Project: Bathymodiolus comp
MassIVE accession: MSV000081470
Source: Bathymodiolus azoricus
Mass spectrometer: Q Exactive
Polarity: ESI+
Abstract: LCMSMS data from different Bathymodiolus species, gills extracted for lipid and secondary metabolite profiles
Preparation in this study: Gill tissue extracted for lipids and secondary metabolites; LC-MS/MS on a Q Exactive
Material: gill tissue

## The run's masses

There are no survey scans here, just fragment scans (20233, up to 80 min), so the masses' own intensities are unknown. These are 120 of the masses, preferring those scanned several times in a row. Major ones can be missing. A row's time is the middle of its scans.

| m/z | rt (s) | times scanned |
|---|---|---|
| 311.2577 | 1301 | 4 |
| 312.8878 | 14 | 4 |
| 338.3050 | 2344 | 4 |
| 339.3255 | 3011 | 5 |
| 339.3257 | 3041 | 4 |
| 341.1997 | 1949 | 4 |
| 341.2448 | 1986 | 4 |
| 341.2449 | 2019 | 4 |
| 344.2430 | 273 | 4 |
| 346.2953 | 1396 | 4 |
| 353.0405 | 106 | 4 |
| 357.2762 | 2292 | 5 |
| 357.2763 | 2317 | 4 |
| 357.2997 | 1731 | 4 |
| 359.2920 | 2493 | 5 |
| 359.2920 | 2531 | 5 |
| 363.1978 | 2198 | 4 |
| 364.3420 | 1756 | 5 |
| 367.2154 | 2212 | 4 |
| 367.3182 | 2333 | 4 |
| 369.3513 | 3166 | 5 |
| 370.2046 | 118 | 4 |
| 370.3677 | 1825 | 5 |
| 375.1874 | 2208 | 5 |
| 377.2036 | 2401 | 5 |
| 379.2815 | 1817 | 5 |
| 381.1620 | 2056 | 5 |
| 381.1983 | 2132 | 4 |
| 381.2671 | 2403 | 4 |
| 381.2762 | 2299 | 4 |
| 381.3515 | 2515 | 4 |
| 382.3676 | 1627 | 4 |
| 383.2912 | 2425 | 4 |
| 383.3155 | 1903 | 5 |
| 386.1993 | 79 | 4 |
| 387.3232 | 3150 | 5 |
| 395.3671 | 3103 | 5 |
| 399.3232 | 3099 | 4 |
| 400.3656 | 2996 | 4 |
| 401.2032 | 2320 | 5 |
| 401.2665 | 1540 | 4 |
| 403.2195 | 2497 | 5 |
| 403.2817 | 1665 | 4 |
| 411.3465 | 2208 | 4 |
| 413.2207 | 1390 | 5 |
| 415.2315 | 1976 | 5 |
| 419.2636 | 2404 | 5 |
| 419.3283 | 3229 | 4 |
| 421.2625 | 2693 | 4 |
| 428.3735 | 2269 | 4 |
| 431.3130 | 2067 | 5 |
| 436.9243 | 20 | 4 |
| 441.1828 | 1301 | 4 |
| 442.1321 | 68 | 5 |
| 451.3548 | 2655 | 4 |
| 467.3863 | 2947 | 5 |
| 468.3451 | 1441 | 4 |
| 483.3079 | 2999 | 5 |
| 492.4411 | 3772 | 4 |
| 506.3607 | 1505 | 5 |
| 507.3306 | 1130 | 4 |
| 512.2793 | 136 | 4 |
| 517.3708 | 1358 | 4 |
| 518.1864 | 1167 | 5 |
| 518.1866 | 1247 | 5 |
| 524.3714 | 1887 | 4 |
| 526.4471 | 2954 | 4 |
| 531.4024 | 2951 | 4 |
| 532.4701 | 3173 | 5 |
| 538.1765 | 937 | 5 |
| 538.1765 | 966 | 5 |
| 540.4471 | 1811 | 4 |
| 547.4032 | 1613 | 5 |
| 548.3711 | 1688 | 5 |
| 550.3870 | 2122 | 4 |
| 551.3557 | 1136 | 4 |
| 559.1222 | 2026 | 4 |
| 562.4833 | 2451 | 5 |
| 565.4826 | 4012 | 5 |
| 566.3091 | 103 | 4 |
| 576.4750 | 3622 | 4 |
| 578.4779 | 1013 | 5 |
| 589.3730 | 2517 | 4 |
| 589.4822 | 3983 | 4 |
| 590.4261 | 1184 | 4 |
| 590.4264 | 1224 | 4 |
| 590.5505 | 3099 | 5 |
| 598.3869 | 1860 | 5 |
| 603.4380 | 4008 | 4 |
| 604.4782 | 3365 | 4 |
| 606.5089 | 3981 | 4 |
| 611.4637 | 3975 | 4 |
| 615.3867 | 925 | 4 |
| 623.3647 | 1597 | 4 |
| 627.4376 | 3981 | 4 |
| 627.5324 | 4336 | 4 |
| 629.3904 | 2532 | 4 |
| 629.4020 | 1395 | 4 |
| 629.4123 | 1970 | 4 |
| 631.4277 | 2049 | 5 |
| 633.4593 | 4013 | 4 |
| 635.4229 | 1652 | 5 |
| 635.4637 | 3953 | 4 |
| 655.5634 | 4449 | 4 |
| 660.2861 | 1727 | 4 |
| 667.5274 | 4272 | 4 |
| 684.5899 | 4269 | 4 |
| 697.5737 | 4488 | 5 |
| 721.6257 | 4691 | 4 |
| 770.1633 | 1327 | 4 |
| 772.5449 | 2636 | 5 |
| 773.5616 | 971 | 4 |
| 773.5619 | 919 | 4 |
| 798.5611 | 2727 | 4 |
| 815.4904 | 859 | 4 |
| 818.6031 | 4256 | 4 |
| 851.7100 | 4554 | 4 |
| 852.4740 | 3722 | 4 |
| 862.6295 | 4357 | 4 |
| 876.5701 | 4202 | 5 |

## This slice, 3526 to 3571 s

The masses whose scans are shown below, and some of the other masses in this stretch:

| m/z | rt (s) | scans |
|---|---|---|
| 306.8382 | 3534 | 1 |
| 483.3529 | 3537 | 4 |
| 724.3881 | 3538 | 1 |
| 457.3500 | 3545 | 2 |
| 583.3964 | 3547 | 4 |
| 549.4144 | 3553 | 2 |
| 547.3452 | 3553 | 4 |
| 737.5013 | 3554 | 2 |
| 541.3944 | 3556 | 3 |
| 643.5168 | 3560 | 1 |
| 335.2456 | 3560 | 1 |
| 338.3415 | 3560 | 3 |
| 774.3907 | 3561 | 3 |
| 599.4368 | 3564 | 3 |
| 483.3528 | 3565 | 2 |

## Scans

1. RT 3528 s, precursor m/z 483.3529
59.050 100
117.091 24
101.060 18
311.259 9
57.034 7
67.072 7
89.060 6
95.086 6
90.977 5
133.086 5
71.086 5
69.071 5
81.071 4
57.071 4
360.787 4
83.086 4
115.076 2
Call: [M+H]+ of C24H50O9; probably PPG (8), CC(O)COC(C)COC(C)COC(C)COC(C)COC(C)COC(C)COC(C)CO or a near isomer. Likely class: Organooxygen compounds.
Chance of each structure for C24H50O9 [M+H]+: PPG (8), CC(O)COC(C)COC(C)COC(C)COC(C)COC(C)COC(C)COC(C)CO 0.21; CC(O)COC(C)COC(C)COC(C)COCC(C)OCC(C)OCC(C)OCC(C)O 0.13; other 0.66
Annotated peaks: 57.034 C3H5O+; 57.071 C4H9+; 59.050 C3H7O+; 69.071 C5H9+; 71.086 C5H11+; 81.071 C6H9+; 89.060 C4H9O2+; 95.086 C7H11+; 101.060 C5H9O2+; 117.091 C6H13O2+; 133.086 C6H13O3+

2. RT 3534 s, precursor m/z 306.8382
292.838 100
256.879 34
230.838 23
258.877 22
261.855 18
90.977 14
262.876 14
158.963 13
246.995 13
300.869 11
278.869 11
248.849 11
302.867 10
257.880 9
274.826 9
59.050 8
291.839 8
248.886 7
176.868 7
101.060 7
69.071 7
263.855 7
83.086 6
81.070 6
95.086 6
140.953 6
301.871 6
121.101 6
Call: Likely inorganic or metal-containing ion.

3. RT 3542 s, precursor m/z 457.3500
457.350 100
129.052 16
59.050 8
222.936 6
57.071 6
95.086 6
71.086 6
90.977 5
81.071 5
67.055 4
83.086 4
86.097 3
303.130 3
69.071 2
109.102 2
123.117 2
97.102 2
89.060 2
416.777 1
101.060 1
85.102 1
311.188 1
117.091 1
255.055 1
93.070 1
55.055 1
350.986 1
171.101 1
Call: Fragments with one fitting formula: 123.117 C9H15+, 117.091 C6H13O2+, 109.102 C8H13+, 101.060 C5H9O2+, 97.102 C7H13+, 95.086 C7H11+, 93.070 C7H9+, 89.060 C4H9O2+, 86.097 C5H12N+, 85.102 C6H13+, 83.086 C6H11+, 81.071 C6H9+, 71.086 C5H11+, 69.071 C5H9+, 67.055 C5H7+.

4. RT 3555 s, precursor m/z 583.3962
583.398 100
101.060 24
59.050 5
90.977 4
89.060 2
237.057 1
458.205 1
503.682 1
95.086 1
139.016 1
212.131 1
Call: Fragments with one fitting formula: 101.060 C5H9O2+, 89.060 C4H9O2+, 59.050 C3H7O+.

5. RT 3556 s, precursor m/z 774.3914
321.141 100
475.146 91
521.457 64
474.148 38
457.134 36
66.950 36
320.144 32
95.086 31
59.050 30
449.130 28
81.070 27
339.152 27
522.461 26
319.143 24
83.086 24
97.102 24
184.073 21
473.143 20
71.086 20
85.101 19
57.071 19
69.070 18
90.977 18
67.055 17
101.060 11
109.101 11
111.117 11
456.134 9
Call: Fragments with one fitting formula: 111.117 C8H15+, 109.101 C8H13+, 101.060 C5H9O2+, 97.102 C7H13+, 95.086 C7H11+, 85.101 C6H13+, 83.086 C6H11+, 81.070 C6H9+, 71.086 C5H11+, 69.070 C5H9+, 67.055 C5H7+, 59.050 C3H7O+, 57.071 C4H9+.

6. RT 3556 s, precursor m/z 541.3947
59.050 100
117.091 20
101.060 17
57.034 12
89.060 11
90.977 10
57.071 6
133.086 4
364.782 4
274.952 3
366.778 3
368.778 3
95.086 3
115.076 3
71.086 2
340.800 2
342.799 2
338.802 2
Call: [M+H]+ of C27H56O10; probably PPG (9), CC(O)COC(C)COC(C)COC(C)COC(C)COC(C)COC(C)COC(C)COC(C)CO or a near isomer. Likely class: Organooxygen compounds.
Chance of each structure for C27H56O10 [M+H]+: PPG (9), CC(O)COC(C)COC(C)COC(C)COC(C)COC(C)COC(C)COC(C)COC(C)CO 0.36; other 0.64
Annotated peaks: 57.034 C3H5O+; 57.071 C4H9+; 59.050 C3H7O+; 89.060 C4H9O2+; 101.060 C5H9O2+; 117.091 C6H13O2+

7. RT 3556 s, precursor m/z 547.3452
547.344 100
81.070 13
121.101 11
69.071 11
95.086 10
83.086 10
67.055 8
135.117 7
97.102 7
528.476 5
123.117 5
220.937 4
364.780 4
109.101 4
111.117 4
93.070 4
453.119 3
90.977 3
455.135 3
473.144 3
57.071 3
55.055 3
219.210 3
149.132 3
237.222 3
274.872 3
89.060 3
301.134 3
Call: Fragments with one fitting formula: 149.132 C11H17+, 135.117 C10H15+, 123.117 C9H15+, 121.101 C9H13+, 111.117 C8H15+, 109.101 C8H13+, 97.102 C7H13+, 95.086 C7H11+, 93.070 C7H9+, 89.060 C4H9O2+, 83.086 C6H11+, 81.070 C6H9+, 69.071 C5H9+, 67.055 C5H7+, 57.071 C4H9+, 55.055 C4H7+. Ranked ion formulas (unconfirmed): C32H51O5S+ 0.30; C26H52NaO10+ 0.15.

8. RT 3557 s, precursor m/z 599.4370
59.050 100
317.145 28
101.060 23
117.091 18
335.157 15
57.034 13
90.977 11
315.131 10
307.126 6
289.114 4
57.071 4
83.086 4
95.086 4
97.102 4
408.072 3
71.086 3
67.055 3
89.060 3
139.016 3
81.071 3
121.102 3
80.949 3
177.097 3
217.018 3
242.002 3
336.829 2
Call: [M+H]+ of C30H62O11; best candidate, uncertain: PPG (10), CC(O)COC(C)COC(C)COC(C)COC(C)COC(C)COC(C)COC(C)COC(C)COC(C)CO. Likely class: Organooxygen compounds.
Chance of each structure for C30H62O11 [M+H]+: PPG (10), CC(O)COC(C)COC(C)COC(C)COC(C)COC(C)COC(C)COC(C)COC(C)COC(C)CO 0.60; CC(O)COC(C)COC(C)COC(C)COC(C)COCC(C)OCC(C)OCC(C)OCC(C)OCC(C)O 0.03; other 0.37
Annotated peaks: 57.034 C3H5O+; 59.050 C3H7O+; 101.060 C5H9O2+; 117.091 C6H13O2+; 289.114 C9H21O10+; 317.145 C11H25O10+

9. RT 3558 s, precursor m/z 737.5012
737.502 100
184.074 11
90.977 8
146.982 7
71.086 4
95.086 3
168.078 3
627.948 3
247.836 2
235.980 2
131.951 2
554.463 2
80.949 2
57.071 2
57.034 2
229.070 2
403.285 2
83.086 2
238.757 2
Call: Fragments with one fitting formula: 95.086 C7H11+, 83.086 C6H11+, 71.086 C5H11+, 57.071 C4H9+.

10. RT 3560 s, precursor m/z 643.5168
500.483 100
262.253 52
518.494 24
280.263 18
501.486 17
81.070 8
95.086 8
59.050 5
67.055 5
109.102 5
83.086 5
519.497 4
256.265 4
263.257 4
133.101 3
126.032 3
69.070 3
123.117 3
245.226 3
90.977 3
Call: [M+H]+ of C36H71N2O5P; a weak lead is CCCCCCCCCC=CCCC=CC(O)C(COP(=O)(O)CCN)NC(=O)CCCCCCCCCCCCCCC or something close to it. Likely class: Sphingolipids.
Chance of each structure for C36H71N2O5P [M+H]+: CCCCCCCCCC=CCCC=CC(O)C(COP(=O)(O)CCN)NC(=O)CCCCCCCCCCCCCCC 0.28; other 0.72
Annotated peaks: 59.050 C3H7O+; 67.055 C5H7+; 81.070 C6H9+; 83.086 C6H11+; 95.086 C7H11+; 109.102 C8H13+; 262.253 C18H32N+; 280.263 C18H34NO+; 500.483 C34H62NO+; 518.494 C34H64NO2+ (C2H8NO3P lost)

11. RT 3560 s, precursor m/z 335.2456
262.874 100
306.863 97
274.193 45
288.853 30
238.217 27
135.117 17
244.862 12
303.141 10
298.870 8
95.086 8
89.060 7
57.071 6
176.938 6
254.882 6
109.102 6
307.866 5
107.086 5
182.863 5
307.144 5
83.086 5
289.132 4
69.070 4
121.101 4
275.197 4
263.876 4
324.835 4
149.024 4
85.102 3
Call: Fragments with one fitting formula: 135.117 C10H15+, 109.102 C8H13+, 95.086 C7H11+, 89.060 C4H9O2+, 57.071 C4H9+.

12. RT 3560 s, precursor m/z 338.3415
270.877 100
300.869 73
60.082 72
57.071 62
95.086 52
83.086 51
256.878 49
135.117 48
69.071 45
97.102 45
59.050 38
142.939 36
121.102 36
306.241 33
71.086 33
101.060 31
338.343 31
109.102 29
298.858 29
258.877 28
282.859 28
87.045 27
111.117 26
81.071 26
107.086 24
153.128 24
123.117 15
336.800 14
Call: The ion is C22H44NO+.
Annotated peaks: 57.071 C4H9+; 59.050 C3H7O+; 60.082 C3H10N+; 69.071 C5H9+; 71.086 C5H11+; 81.071 C6H9+; 83.086 C6H11+; 95.086 C7H11+; 97.102 C7H13+; 107.086 C8H11+; 109.102 C8H13+; 111.117 C8H15+; 121.102 C9H13+; 123.117 C9H15+; 135.117 C10H15+; 153.128 C10H17O+ (C12H27N lost); 338.343 C22H44NO+ precursor

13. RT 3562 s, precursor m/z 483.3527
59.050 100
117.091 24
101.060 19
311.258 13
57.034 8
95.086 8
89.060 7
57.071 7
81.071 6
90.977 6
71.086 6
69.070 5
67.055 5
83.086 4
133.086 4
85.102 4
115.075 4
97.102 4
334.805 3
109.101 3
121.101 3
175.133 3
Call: [M+H]+ of C24H50O9; probably PPG (8), CC(O)COC(C)COC(C)COC(C)COC(C)COC(C)COC(C)COC(C)CO or a near isomer. Likely class: Organooxygen compounds.
Chance of each structure for C24H50O9 [M+H]+: PPG (8), CC(O)COC(C)COC(C)COC(C)COC(C)COC(C)COC(C)COC(C)CO 0.21; CC(O)COC(C)COC(C)COC(C)COCC(C)OCC(C)OCC(C)OCC(C)O 0.13; other 0.66
Annotated peaks: 57.034 C3H5O+; 57.071 C4H9+; 59.050 C3H7O+; 67.055 C5H7+; 69.070 C5H9+; 71.086 C5H11+; 81.071 C6H9+; 83.086 C6H11+; 85.102 C6H13+; 89.060 C4H9O2+; 95.086 C7H11+; 101.060 C5H9O2+; 117.091 C6H13O2+; 133.086 C6H13O3+

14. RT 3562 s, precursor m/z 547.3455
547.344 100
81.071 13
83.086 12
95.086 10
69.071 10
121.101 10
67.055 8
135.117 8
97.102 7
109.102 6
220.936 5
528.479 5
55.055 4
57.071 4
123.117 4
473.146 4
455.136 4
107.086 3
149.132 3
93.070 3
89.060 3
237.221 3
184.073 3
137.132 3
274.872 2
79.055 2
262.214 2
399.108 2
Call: Fragments with one fitting formula: 149.132 C11H17+, 137.132 C10H17+, 135.117 C10H15+, 123.117 C9H15+, 121.101 C9H13+, 109.102 C8H13+, 107.086 C8H11+, 97.102 C7H13+, 95.086 C7H11+, 93.070 C7H9+, 89.060 C4H9O2+, 83.086 C6H11+, 81.071 C6H9+, 79.055 C6H7+, 69.071 C5H9+, 67.055 C5H7+, 57.071 C4H9+, 55.055 C4H7+. Ranked ion formulas (unconfirmed): C32H51O5S+ 0.25; C26H52NaO10+ 0.10.

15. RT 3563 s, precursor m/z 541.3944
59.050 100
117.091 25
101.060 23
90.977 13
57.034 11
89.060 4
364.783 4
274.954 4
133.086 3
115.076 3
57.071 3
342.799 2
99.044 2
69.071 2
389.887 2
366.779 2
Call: [M+H]+ of C27H56O10; probably PPG (9), CC(O)COC(C)COC(C)COC(C)COC(C)COC(C)COC(C)COC(C)COC(C)CO or a near isomer. Likely class: Organooxygen compounds.
Chance of each structure for C27H56O10 [M+H]+: PPG (9), CC(O)COC(C)COC(C)COC(C)COC(C)COC(C)COC(C)COC(C)COC(C)CO 0.36; other 0.64
Annotated peaks: 57.034 C3H5O+; 59.050 C3H7O+; 101.060 C5H9O2+; 117.091 C6H13O2+

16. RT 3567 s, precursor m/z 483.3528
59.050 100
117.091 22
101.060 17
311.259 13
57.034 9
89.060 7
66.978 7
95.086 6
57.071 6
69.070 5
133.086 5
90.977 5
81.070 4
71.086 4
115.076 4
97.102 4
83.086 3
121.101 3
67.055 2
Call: [M+H]+ of C24H50O9; probably PPG (8), CC(O)COC(C)COC(C)COC(C)COC(C)COC(C)COC(C)COC(C)CO or a near isomer. Likely class: Organooxygen compounds.
Chance of each structure for C24H50O9 [M+H]+: PPG (8), CC(O)COC(C)COC(C)COC(C)COC(C)COC(C)COC(C)COC(C)CO 0.21; CC(O)COC(C)COC(C)COC(C)COCC(C)OCC(C)OCC(C)OCC(C)O 0.13; other 0.66
Annotated peaks: 57.034 C3H5O+; 57.071 C4H9+; 59.050 C3H7O+; 69.070 C5H9+; 71.086 C5H11+; 81.070 C6H9+; 89.060 C4H9O2+; 95.086 C7H11+; 101.060 C5H9O2+; 115.076 C6H11O2+; 117.091 C6H13O2+; 133.086 C6H13O3+

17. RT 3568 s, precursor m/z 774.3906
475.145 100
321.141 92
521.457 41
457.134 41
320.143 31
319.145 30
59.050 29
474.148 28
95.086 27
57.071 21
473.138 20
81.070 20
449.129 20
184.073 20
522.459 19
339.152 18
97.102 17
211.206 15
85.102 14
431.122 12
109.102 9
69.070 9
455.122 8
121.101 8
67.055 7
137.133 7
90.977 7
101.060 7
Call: Fragments with one fitting formula: 137.133 C10H17+, 121.101 C9H13+, 109.102 C8H13+, 101.060 C5H9O2+, 97.102 C7H13+, 95.086 C7H11+, 85.102 C6H13+, 81.070 C6H9+, 69.070 C5H9+, 67.055 C5H7+, 59.050 C3H7O+, 57.071 C4H9+.

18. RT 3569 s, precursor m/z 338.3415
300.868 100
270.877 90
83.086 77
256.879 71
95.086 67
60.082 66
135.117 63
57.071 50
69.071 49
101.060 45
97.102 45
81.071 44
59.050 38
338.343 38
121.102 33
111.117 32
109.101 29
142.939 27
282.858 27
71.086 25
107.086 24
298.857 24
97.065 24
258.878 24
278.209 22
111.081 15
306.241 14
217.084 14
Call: The ion is C22H44NO+.
Annotated peaks: 57.071 C4H9+; 59.050 C3H7O+; 60.082 C3H10N+; 69.071 C5H9+; 71.086 C5H11+; 81.071 C6H9+; 83.086 C6H11+; 95.086 C7H11+; 97.065 C6H9O+; 97.102 C7H13+; 107.086 C8H11+; 109.101 C8H13+; 111.081 C7H11O+; 111.117 C8H15+; 121.102 C9H13+; 135.117 C10H15+; 338.343 C22H44NO+ precursor

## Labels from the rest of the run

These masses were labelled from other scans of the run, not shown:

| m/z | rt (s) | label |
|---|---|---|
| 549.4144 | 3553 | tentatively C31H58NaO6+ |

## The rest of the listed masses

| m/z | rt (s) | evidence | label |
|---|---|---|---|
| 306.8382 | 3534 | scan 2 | probably an inorganic or metal-containing ion |
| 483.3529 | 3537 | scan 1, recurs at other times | likely PPG (8) or an isomer, C24H50O9 [M+H]+, usually a lab contaminant (perhaps background, or a peak's tail) |
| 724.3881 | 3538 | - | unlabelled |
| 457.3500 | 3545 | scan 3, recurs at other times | unlabelled (perhaps background, or a peak's tail) |
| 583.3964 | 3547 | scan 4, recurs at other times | unlabelled (perhaps background, or a peak's tail) |
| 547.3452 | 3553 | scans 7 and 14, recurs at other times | unlabelled (perhaps background, or a peak's tail) |
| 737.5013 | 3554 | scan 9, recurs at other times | unlabelled (perhaps background, or a peak's tail) |
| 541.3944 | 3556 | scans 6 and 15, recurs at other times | likely PPG (9) or an isomer, C27H56O10 [M+H]+, usually a lab contaminant (perhaps background, or a peak's tail) |
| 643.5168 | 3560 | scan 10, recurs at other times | tentatively CCCCCCCCCC=CCCC=CC(O)C(COP(=O)(O)CCN)NC(=O)CCCCCCCCCCCCCCC or an isomer, C36H71N2O5P [M+H]+ (perhaps background, or a peak's tail) |
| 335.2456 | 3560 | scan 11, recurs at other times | unlabelled (perhaps background, or a peak's tail) |
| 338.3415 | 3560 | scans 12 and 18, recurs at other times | C22H44NO+ (perhaps background, or a peak's tail) |
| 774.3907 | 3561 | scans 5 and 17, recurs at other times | unlabelled (perhaps background, or a peak's tail) |
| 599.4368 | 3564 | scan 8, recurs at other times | tentatively PPG (10), C30H62O11 [M+H]+, usually a lab contaminant (perhaps background, or a peak's tail) |
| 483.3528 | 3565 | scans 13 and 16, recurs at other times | likely PPG (8) or an isomer, C24H50O9 [M+H]+, usually a lab contaminant (perhaps background, or a peak's tail) |